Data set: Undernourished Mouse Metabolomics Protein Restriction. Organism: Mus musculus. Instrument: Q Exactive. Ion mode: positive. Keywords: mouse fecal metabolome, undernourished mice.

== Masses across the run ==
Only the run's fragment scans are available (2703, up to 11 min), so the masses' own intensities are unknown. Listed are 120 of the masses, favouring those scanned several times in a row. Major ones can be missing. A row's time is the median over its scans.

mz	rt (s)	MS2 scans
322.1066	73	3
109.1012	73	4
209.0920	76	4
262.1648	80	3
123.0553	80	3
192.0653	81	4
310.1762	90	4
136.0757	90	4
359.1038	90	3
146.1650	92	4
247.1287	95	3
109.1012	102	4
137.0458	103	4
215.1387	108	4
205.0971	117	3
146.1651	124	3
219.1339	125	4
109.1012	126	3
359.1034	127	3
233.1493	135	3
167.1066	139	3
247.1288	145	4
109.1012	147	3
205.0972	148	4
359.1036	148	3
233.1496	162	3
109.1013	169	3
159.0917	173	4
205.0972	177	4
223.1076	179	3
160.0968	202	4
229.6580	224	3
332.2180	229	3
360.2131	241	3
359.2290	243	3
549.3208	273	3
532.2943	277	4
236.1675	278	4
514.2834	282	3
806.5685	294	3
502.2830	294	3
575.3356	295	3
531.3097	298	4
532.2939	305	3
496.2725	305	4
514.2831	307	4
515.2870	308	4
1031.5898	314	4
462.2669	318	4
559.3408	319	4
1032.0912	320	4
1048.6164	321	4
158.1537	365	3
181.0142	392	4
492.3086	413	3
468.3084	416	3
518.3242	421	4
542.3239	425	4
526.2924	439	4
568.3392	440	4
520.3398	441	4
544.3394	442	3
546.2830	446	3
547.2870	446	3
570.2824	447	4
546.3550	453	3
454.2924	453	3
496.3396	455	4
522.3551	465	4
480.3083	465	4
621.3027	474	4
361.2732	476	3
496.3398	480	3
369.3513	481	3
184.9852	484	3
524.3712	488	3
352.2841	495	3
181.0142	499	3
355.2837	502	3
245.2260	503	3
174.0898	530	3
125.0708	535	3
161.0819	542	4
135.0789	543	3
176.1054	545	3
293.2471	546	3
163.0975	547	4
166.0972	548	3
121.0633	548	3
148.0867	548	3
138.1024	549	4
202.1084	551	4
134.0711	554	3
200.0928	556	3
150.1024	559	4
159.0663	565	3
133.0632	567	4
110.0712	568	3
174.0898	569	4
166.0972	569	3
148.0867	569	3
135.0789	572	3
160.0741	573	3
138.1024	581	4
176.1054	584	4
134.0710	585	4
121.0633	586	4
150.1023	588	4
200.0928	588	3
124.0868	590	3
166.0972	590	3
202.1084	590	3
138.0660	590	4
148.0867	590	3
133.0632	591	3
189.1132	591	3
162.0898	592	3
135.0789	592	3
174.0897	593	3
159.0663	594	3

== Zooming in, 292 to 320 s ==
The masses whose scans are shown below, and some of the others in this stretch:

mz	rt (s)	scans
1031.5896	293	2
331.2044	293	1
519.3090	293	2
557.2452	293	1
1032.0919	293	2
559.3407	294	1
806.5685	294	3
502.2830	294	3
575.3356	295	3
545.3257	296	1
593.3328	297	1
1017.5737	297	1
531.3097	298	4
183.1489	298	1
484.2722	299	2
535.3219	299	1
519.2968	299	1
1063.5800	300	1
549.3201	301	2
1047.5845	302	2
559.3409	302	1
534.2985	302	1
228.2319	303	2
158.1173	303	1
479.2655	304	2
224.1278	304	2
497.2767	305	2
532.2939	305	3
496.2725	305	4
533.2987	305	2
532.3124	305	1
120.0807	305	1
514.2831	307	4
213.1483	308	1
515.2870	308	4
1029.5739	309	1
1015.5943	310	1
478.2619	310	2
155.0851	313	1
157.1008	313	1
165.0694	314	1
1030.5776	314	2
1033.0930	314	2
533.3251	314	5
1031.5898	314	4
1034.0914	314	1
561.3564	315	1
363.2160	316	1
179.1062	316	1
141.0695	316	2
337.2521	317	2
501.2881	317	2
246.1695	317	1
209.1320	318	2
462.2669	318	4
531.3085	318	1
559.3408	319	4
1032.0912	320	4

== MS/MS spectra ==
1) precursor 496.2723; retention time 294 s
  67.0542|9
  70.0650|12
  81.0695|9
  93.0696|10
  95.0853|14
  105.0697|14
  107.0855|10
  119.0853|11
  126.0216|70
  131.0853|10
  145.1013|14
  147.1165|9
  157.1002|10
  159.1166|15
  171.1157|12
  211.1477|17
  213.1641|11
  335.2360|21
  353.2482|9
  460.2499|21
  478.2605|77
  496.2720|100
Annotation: Assigned ions: 478.2605 C26H40NO5S+, 460.2499 C26H38NO4S+, 126.0216 C2H8NO3S+. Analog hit: a known compound | CC(CCC(=O)O)C1CCC2C3C(O)CC4CC(NCCS(=O)(=O)O)CCC4(C)C3CCC12C | [M+H]+ | delta -4.0313 | -H4. 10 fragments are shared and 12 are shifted. That gives C26H41NO6S ([M+H]+). The formula is firmer than the structure.

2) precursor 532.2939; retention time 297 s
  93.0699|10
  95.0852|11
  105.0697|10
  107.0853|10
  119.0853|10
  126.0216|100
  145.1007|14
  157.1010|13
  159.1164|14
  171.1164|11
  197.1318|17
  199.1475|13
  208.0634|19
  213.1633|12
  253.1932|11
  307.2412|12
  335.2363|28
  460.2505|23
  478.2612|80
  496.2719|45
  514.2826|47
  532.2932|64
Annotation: Assigned ions: 478.2612 C26H40NO5S+, 126.0216 C2H8NO3S+. The ion is C26H46NO8S+. Class: Steroids and steroid derivatives.

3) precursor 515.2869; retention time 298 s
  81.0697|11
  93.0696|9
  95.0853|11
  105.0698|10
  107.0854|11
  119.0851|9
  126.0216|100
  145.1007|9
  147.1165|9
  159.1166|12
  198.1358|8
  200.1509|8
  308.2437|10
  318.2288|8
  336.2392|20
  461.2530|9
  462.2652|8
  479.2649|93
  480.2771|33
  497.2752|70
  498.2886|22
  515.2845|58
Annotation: Precursor loses H2O to 497.2752, 2 H2O to 479.2649. The ion is C26H44NO7S+. The selected precursor is its M+1 isotope peak.

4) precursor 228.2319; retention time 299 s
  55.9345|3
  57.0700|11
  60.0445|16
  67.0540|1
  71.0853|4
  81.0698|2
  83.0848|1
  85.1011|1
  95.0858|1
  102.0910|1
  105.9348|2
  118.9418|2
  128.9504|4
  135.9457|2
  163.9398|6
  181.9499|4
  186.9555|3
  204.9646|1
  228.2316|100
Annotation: Fragments: 85.1011 C6H13+, 81.0698 C6H9+, 71.0853 C5H11+, 67.0540 C5H7+, 60.0445 C2H6NO+, 57.0700 C4H9+. Tentatively N-dodecylacetamide, CCCCCCCCCCCCNC(C)=O or a related isomer (C14H29NO, [M+H]+).

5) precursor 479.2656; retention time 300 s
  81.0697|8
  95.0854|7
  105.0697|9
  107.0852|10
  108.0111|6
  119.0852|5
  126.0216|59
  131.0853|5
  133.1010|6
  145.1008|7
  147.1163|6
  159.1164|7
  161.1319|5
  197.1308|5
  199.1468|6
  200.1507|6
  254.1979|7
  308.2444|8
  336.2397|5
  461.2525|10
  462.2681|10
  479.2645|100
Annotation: The ion is C26H40NO5S+. The selected precursor is its M+1 isotope peak.

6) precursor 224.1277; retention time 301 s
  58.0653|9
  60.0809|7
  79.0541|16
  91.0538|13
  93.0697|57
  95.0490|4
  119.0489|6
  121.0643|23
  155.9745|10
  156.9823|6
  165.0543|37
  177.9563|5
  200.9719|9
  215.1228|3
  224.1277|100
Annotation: The ion is C12H18NO3+.
Structure candidates for C12H18NO3 [M]+, most likely first: tyrosine betaine, C[N+](C)(C)C(Cc1ccc(O)cc1)C(=O)O 10%; C[N+](C)(C)CC(OC(=O)O)c1ccccc1 (in silico) 5%; not listed 85%

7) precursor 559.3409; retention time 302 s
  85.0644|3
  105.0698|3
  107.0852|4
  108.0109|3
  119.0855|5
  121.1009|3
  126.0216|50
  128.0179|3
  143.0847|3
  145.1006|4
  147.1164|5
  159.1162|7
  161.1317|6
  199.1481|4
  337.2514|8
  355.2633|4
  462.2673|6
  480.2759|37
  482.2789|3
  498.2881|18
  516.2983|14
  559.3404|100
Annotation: Fragment formulas: 498.2881 C26H44NO6S+, 480.2759 C26H42NO5S+, 126.0216 C2H8NO3S+. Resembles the [M+NH4]+ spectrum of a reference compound (CC(CCC(=O)O)C1CCC2C3C(O)CC4CC(NCCS(=O)(=O)O)CCC4(C)C3CC(O)C12C, m/z 533.3255); the precursor differs by +C2H2. 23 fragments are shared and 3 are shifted. Ion C28H51N2O7S+, neutral C28H47NO7S. The link is tentative.

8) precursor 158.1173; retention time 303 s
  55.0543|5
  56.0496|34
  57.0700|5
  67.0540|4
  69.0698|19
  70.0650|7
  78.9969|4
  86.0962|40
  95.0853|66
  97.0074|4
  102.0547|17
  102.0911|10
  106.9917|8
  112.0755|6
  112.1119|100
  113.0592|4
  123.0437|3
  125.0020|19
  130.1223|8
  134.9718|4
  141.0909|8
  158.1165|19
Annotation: Fragment formulas: 112.1119 C7H14N+, 95.0853 C7H11+. The ion is C8H16NO2+.
Structure candidates for C8H15NO2 [M+H]+, most likely first: 2-aminooct-4-enoic acid, CCCC=CCC(N)C(=O)O 13%; 2-amino-6-methylhept-5-enoic acid, CC(C)=CCCC(N)C(=O)O 3%; not listed 84%

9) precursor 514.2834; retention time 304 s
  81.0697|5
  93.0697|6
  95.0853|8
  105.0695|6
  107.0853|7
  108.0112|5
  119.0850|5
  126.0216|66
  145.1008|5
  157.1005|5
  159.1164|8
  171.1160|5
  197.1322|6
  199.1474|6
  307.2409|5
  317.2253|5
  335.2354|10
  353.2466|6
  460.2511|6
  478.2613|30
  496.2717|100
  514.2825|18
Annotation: Fragment formulas: 496.2717 C26H42NO6S+, 478.2613 C26H40NO5S+, 126.0216 C2H8NO3S+. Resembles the [M+H]+ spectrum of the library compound (CC(CCC(=O)NCCS(=O)(=O)O)C1CCC2C3C=CC4CC(=O)CCC4(C)C3CC(O)C12C, m/z 496.2727); the precursor differs by +H2O. (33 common, 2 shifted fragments) Ion formula C26H44NO7S+. The link is tentative.

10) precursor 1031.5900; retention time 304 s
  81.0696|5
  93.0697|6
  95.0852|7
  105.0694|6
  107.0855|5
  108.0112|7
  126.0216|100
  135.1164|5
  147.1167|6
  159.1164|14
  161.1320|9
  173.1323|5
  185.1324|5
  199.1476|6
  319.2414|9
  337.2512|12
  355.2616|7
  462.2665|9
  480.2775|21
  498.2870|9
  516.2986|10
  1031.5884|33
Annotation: Fragment formulas: 480.2775 C26H42NO5S+, 462.2665 C26H40NO4S+, 159.1164 C12H15+, 126.0216 C2H8NO3S+. The ion is C52H91N2O14S2+. Class: Steroids and steroid derivatives.

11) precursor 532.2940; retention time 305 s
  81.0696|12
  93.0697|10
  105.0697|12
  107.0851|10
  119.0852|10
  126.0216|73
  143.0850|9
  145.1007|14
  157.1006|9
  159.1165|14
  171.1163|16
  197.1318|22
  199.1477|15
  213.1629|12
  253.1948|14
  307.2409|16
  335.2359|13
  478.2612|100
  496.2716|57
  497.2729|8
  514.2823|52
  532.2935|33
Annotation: Assigned ions: 514.2823 C26H44NO7S+, 496.2716 C26H42NO6S+, 478.2612 C26H40NO5S+, 307.2409 C23H31+, 197.1318 C15H17+, 126.0216 C2H8NO3S+. The ion is C26H46NO8S+.

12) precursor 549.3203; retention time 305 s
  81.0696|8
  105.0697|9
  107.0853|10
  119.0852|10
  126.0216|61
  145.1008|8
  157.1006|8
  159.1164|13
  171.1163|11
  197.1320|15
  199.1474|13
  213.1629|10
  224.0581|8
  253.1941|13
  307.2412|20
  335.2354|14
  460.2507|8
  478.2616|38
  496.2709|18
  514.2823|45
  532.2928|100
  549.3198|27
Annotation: Precursor loses NH3 to 532.2928, H2O + NH3 to 514.2823. Assigned product ions: 532.2928 C26H46NO8S+, 514.2823 C26H44NO7S+, 126.0216 C2H8NO3S+. Tentatively CC(CC(O)C(=O)NCCS(=O)(=O)O)C1CCC2C3C(O)CC4CC(O)CCC4(C)C3CC(O)C12C or a related isomer (C26H45NO8S, [M+NH4]+). Class: Steroids and steroid derivatives.
Structure candidates for C26H45NO8S [M+NH4]+, most likely first: CC(CC(O)C(=O)NCCS(=O)(=O)O)C1CCC2C3C(O)CC4CC(O)CCC4(C)C3CC(O)C12C 25%; CC(CC(O)C(=O)NCCS(=O)(=O)O)C1CC(O)C2C3C(O)CC4CC(O)CCC4(C)C3CCC12C 7%; not listed 68%

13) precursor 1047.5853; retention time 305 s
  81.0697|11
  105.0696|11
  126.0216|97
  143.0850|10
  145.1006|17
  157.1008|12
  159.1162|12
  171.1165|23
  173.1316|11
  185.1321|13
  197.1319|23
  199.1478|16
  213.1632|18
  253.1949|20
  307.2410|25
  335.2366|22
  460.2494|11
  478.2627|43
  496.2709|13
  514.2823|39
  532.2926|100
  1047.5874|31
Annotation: Low-mass fragments fit 171.1165 C13H15+, 159.1162 C12H15+, 157.1008 C12H13+, 145.1006 C11H13+, 105.0696 C8H9+.

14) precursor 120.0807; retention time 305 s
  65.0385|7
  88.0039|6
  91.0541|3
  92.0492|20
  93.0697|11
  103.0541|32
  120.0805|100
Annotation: Peaks explained: 103.0541 C8H7+, 93.0697 C7H9+, 92.0492 C6H6N+, 65.0385 C5H5+. The ion is C8H10N+. May be an in-source fragment.

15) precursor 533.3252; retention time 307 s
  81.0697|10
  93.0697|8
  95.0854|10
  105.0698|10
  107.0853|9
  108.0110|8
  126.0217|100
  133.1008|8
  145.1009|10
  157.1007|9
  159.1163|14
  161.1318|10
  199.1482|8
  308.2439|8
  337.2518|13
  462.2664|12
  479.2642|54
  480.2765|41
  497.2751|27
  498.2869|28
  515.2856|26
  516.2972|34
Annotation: Precursor loses NH3 to 516.2972, H2O + NH3 to 498.2869. Assigned ions: 516.2972 C26H46NO7S+, 498.2869 C26H44NO6S+, 480.2765 C26H42NO5S+, 462.2664 C26H40NO4S+, 159.1163 C12H15+, 126.0217 C2H8NO3S+. Ion C26H49N2O7S+, likely [M+NH4]+ of C26H45NO7S; structure open. Class: Steroids and steroid derivatives.
Structure candidates for C26H45NO7S [M+NH4]+, most likely first: CC(CCC(=O)NCCS(=O)(=O)O)C1CCC2C3(O)CCC4CC(O)CCC4(C)C3CC(O)C12C 9%; taurohyocholic acid, CC(CCC(=O)NCCS(=O)(=O)O)C1CCC2C3C(O)C(O)C4CC(O)CCC4(C)C3CCC12C 7%; CC(CCC(=O)NCCS(=O)(=O)O)C1CCC2(O)C3C(O)CC4CC(O)CCC4(C)C3CCC12C 3%; not listed 81%

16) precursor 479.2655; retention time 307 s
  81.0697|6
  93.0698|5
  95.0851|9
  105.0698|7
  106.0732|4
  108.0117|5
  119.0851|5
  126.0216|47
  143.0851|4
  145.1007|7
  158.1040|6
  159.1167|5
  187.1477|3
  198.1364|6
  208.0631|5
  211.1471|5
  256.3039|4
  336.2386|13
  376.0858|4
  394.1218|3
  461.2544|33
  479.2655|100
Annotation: Precursor loses H2O to 461.2544. The ion is C26H40NO5S+. Class: Steroids and steroid derivatives. The selected precursor is its M+1 isotope peak.

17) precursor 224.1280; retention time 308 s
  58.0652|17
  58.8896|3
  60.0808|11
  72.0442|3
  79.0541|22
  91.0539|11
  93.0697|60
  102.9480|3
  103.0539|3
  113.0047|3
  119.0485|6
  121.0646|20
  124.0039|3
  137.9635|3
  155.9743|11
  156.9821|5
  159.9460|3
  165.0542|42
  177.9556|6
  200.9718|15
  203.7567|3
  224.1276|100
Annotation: Fragments: 165.0542 C9H9O3+, 93.0697 C7H9+. The ion is C12H18NO3+.

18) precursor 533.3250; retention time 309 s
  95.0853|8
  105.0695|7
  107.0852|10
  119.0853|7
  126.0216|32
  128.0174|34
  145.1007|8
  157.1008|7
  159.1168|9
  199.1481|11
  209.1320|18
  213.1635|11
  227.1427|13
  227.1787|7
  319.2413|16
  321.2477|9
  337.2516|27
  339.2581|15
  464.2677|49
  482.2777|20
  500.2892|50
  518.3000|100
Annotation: Fragments: 464.2677 C22H42NO7S+, 227.1427 C16H19O+, 199.1481 C15H19+, 126.0216 C2H8NO3S+. [M+NH4]+ of C26H45NO7S; probably Taurocholic acid, CC(CCC(=O)NCCS(=O)(=O)O)C1CCC2C3C(O)CC4CC(O)CCC4(C)C3CC(O)C12C or a near isomer. Class: Steroids and steroid derivatives.
Structure candidates for C26H45NO7S [M+NH4]+, most likely first: Taurocholic acid, CC(CCC(=O)NCCS(=O)(=O)O)C1CCC2C3C(O)CC4CC(O)CCC4(C)C3CC(O)C12C 26%; CC(CCC(=O)NCCS(=O)(=O)O)C1CCC2C3(O)CCC4CC(O)CCC4(C)C3CC(O)C12C 15%; CC(CCC(=O)NCCS(=O)(=O)O)C1CCC2(O)C3C(O)CC4CC(O)CCC4(C)C3CCC12C 7%; not listed 52%

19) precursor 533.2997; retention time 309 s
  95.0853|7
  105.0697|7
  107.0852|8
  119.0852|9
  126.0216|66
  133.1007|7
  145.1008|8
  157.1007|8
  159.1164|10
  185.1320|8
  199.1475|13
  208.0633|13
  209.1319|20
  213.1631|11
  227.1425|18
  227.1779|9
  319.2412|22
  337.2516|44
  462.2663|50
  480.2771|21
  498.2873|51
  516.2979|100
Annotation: Low-mass fragments fit 159.1164 C12H15+, 157.1007 C12H13+, 145.1008 C11H13+, 119.0852 C9H11+, 107.0852 C8H11+.

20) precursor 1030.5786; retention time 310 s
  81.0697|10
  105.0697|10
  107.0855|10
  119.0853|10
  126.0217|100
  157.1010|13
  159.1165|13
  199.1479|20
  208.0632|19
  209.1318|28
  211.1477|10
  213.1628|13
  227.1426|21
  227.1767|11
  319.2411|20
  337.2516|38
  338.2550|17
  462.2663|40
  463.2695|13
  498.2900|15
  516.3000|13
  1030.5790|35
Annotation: Low-mass fragments fit 159.1165 C12H15+, 157.1010 C12H13+, 107.0855 C8H11+, 105.0697 C8H9+, 81.0697 C6H9+.

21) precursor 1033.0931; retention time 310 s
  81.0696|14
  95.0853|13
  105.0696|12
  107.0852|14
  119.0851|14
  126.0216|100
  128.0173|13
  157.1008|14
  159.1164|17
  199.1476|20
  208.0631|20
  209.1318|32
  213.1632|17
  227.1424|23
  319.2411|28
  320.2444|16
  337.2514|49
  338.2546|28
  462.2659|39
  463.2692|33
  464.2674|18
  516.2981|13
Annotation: Low-mass fragments fit 159.1164 C12H15+, 157.1008 C12H13+, 119.0851 C9H11+, 107.0852 C8H11+, 81.0696 C6H9+.

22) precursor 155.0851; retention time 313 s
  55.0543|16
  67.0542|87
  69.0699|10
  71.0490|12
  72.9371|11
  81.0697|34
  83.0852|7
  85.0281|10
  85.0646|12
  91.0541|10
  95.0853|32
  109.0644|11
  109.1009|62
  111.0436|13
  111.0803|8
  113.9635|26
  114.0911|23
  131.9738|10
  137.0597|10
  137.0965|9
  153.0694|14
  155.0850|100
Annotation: Fragment formulas: 91.0541 C7H7+, 67.0542 C5H7+, 55.0543 C4H7+. Best ion formula, uncertain: C12H11+.

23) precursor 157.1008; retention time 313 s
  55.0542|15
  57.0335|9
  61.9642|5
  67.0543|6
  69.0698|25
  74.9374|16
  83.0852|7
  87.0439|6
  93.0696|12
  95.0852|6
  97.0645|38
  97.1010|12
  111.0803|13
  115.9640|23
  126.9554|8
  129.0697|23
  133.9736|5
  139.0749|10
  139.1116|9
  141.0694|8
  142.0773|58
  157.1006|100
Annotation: Precursor loses C2H4 to 129.0697. Assigned ions: 129.0697 C10H9+, 69.0698 C5H9+, 55.0542 C4H7+. The ion is C12H13+.

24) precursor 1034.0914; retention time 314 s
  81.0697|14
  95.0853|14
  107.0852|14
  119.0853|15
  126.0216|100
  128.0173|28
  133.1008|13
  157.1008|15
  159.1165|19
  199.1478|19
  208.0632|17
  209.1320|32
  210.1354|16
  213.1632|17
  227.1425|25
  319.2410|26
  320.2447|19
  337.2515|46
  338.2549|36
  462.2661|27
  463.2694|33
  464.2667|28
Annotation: Low-mass fragments fit 159.1165 C12H15+, 157.1008 C12H13+, 119.0853 C9H11+, 107.0852 C8H11+, 81.0697 C6H9+.

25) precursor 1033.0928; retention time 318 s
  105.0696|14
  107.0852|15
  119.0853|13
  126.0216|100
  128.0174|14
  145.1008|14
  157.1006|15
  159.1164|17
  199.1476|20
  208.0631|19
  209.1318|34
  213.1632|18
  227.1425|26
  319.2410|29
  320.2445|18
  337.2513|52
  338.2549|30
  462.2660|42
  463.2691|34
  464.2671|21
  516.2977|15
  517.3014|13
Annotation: Low-mass fragments fit 159.1164 C12H15+, 157.1006 C12H13+, 145.1008 C11H13+, 107.0852 C8H11+, 105.0696 C8H9+.

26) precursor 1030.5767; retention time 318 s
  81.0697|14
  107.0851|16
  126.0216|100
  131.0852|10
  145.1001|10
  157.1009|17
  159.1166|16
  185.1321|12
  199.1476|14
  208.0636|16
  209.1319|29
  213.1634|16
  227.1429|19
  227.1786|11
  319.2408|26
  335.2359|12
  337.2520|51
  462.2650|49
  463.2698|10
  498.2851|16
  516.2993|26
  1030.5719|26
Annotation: Low-mass fragments fit 159.1166 C12H15+, 157.1009 C12H13+, 131.0852 C10H11+, 107.0851 C8H11+, 81.0697 C6H9+.

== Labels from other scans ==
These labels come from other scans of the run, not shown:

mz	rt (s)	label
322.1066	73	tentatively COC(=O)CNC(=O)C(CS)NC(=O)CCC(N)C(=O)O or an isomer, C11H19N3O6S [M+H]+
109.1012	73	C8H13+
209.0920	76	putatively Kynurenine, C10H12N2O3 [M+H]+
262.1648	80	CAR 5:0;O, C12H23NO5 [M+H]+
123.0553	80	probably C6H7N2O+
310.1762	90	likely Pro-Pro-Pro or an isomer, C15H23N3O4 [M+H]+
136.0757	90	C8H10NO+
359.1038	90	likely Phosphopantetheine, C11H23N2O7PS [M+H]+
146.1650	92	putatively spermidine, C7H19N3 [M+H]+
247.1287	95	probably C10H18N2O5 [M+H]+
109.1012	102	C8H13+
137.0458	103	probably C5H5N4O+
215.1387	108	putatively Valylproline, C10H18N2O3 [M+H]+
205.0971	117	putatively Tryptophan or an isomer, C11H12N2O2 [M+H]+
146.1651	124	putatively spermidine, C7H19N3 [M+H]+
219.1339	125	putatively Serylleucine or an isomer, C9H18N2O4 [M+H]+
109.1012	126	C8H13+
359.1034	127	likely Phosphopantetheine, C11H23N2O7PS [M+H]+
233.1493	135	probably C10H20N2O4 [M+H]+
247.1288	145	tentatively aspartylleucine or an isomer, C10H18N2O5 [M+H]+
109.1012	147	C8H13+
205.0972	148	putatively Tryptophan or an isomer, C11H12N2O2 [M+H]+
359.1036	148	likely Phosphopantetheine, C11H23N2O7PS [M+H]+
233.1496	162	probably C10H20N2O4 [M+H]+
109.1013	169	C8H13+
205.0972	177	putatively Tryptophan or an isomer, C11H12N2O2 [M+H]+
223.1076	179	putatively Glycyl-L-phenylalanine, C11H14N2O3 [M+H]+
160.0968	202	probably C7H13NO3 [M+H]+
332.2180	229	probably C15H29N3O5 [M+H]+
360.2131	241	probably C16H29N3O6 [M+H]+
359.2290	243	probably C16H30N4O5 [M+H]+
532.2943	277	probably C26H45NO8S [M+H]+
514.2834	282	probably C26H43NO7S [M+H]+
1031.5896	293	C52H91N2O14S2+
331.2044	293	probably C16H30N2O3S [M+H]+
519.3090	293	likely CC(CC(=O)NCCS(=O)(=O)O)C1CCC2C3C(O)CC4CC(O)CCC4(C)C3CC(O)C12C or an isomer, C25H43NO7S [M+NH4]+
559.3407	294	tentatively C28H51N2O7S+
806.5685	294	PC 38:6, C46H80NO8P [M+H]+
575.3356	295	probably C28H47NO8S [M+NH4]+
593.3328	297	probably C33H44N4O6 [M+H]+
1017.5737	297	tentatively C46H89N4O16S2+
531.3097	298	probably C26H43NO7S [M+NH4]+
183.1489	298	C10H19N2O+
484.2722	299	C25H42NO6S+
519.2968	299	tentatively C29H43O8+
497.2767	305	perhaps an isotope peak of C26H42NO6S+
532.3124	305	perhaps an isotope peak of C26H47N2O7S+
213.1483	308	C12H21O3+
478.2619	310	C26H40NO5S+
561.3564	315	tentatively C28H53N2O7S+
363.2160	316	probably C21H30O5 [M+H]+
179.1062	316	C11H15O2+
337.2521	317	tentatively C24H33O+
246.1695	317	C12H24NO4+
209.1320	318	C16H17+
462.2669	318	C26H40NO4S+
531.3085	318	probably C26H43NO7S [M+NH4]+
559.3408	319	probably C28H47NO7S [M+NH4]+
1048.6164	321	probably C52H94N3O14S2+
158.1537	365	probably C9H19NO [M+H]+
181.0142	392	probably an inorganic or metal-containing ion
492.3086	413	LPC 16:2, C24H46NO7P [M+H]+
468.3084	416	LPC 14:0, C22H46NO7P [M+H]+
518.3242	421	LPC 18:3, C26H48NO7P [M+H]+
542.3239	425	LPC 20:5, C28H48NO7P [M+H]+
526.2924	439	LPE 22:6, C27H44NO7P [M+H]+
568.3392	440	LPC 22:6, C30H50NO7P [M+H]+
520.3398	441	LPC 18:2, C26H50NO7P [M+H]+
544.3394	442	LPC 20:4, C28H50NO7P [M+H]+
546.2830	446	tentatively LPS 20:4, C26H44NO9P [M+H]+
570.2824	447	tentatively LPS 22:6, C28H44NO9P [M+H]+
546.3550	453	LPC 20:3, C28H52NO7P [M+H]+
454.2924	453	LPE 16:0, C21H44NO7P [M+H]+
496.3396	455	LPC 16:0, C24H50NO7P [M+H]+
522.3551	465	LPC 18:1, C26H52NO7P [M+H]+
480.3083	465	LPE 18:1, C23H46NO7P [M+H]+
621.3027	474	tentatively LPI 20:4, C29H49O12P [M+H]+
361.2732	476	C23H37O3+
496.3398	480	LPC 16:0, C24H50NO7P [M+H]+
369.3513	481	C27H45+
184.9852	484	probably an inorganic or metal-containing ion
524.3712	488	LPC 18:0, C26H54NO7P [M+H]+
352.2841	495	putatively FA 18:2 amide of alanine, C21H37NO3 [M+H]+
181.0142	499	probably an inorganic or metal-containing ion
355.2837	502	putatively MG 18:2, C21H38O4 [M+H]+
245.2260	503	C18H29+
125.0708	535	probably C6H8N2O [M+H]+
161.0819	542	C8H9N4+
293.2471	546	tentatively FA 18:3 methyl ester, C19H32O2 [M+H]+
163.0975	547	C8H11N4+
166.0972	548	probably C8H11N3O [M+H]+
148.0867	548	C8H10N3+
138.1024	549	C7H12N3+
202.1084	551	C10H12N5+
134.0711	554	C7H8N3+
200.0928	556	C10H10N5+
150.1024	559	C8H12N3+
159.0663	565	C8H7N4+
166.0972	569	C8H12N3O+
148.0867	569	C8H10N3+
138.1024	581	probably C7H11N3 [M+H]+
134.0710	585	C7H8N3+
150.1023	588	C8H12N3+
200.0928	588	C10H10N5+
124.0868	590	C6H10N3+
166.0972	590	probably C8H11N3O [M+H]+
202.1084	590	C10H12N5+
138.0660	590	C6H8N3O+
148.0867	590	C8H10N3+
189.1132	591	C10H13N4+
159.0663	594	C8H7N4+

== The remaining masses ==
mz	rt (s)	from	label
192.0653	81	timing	probably [M+H-NH3]+ of the molecule that gives 209.0920 (putatively Kynurenine)
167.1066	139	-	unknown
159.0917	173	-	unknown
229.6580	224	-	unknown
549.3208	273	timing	probably [M+NH4]+ of the molecule that gives 532.2943 (C26H45NO8S)
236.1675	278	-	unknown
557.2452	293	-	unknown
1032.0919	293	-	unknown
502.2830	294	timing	probably [M+H]+ of the molecule that gives 519.3090 (C25H43NO7S)
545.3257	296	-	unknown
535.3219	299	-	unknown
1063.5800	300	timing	probably [2M+H]+ of the molecule that gives 549.3201 (C26H45NO8S)
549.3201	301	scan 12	tentatively CC(CC(O)C(=O)NCCS(=O)(=O)O)C1CCC2C3C(O)CC4CC(O)CCC4(C)C3CC(O)C12C or an isomer, C26H45NO8S [M+NH4]+
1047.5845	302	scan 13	unknown
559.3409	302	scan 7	probably C28H47NO7S [M+NH4]+
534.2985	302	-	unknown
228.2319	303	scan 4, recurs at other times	tentatively N-dodecylacetamide or an isomer, C14H29NO [M+H]+, usually a lab contaminant (perhaps background, or a peak's tail)
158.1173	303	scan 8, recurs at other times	C8H16NO2+ (perhaps background, or a peak's tail)
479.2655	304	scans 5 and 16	perhaps an isotope peak of C26H40NO5S+
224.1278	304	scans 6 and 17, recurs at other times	C12H18NO3+ (perhaps background, or a peak's tail)
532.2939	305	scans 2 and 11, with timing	probably [M+H]+ of the molecule that gives 549.3201 (C26H45NO8S)
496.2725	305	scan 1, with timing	probably [M+H-2H2O]+ of the molecule that gives 549.3201 (C26H45NO8S)
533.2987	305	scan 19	unknown
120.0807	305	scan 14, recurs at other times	C8H10N+ (perhaps background, or a peak's tail)
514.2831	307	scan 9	C26H44NO7S+
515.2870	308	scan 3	perhaps an isotope peak of C26H44NO7S+
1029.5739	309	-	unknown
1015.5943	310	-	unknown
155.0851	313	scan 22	tentatively C12H11+
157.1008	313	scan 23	probably C12H13+
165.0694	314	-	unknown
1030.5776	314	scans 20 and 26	unknown
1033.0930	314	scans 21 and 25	unknown
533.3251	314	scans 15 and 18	likely Taurocholic acid or an isomer, C26H45NO7S [M+NH4]+
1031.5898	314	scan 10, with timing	probably [2M+H]+ of the molecule that gives 533.3251 (likely Taurocholic acid or an isomer)
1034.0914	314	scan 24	unknown
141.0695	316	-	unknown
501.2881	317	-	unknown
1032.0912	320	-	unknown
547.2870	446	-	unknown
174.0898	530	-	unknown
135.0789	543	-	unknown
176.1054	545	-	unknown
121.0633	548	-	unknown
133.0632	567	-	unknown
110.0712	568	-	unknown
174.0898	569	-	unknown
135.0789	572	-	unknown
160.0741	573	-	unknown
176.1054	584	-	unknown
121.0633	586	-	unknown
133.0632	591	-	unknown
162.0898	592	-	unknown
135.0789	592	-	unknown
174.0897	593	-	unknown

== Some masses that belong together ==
- At 76 s, 2 masses probably come from one molecule, putatively Kynurenine (C10H12N2O3): 209.0920 [M+H]+ and 192.0653 [M+H-NH3]+.
- At 277 s, 2 masses probably come from one molecule, C26H45NO8S: 532.2943 [M+H]+ and 549.3208 [M+NH4]+.
- At 293 s, 2 masses probably come from one molecule, likely CC(CC(=O)NCCS(=O)(=O)O)C1CCC2C3C(O)CC4CC(O)CCC4(C)C3CC(O)C12C or an isomer (C25H43NO7S): 519.3090 [M+NH4]+ and 502.2830 [M+H]+.
- At 301 s, 4 masses probably come from one molecule, tentatively CC(CC(O)C(=O)NCCS(=O)(=O)O)C1CCC2C3C(O)CC4CC(O)CCC4(C)C3CC(O)C12C or an isomer (C26H45NO8S): 549.3201 [M+NH4]+, 532.2939 [M+H]+, 496.2725 [M+H-2H2O]+ and 1063.5800 [2M+H]+.
- At 314 s, 2 masses probably come from one molecule, likely Taurocholic acid or an isomer (C26H45NO7S): 533.3251 [M+NH4]+ and 1031.5898 [2M+H]+.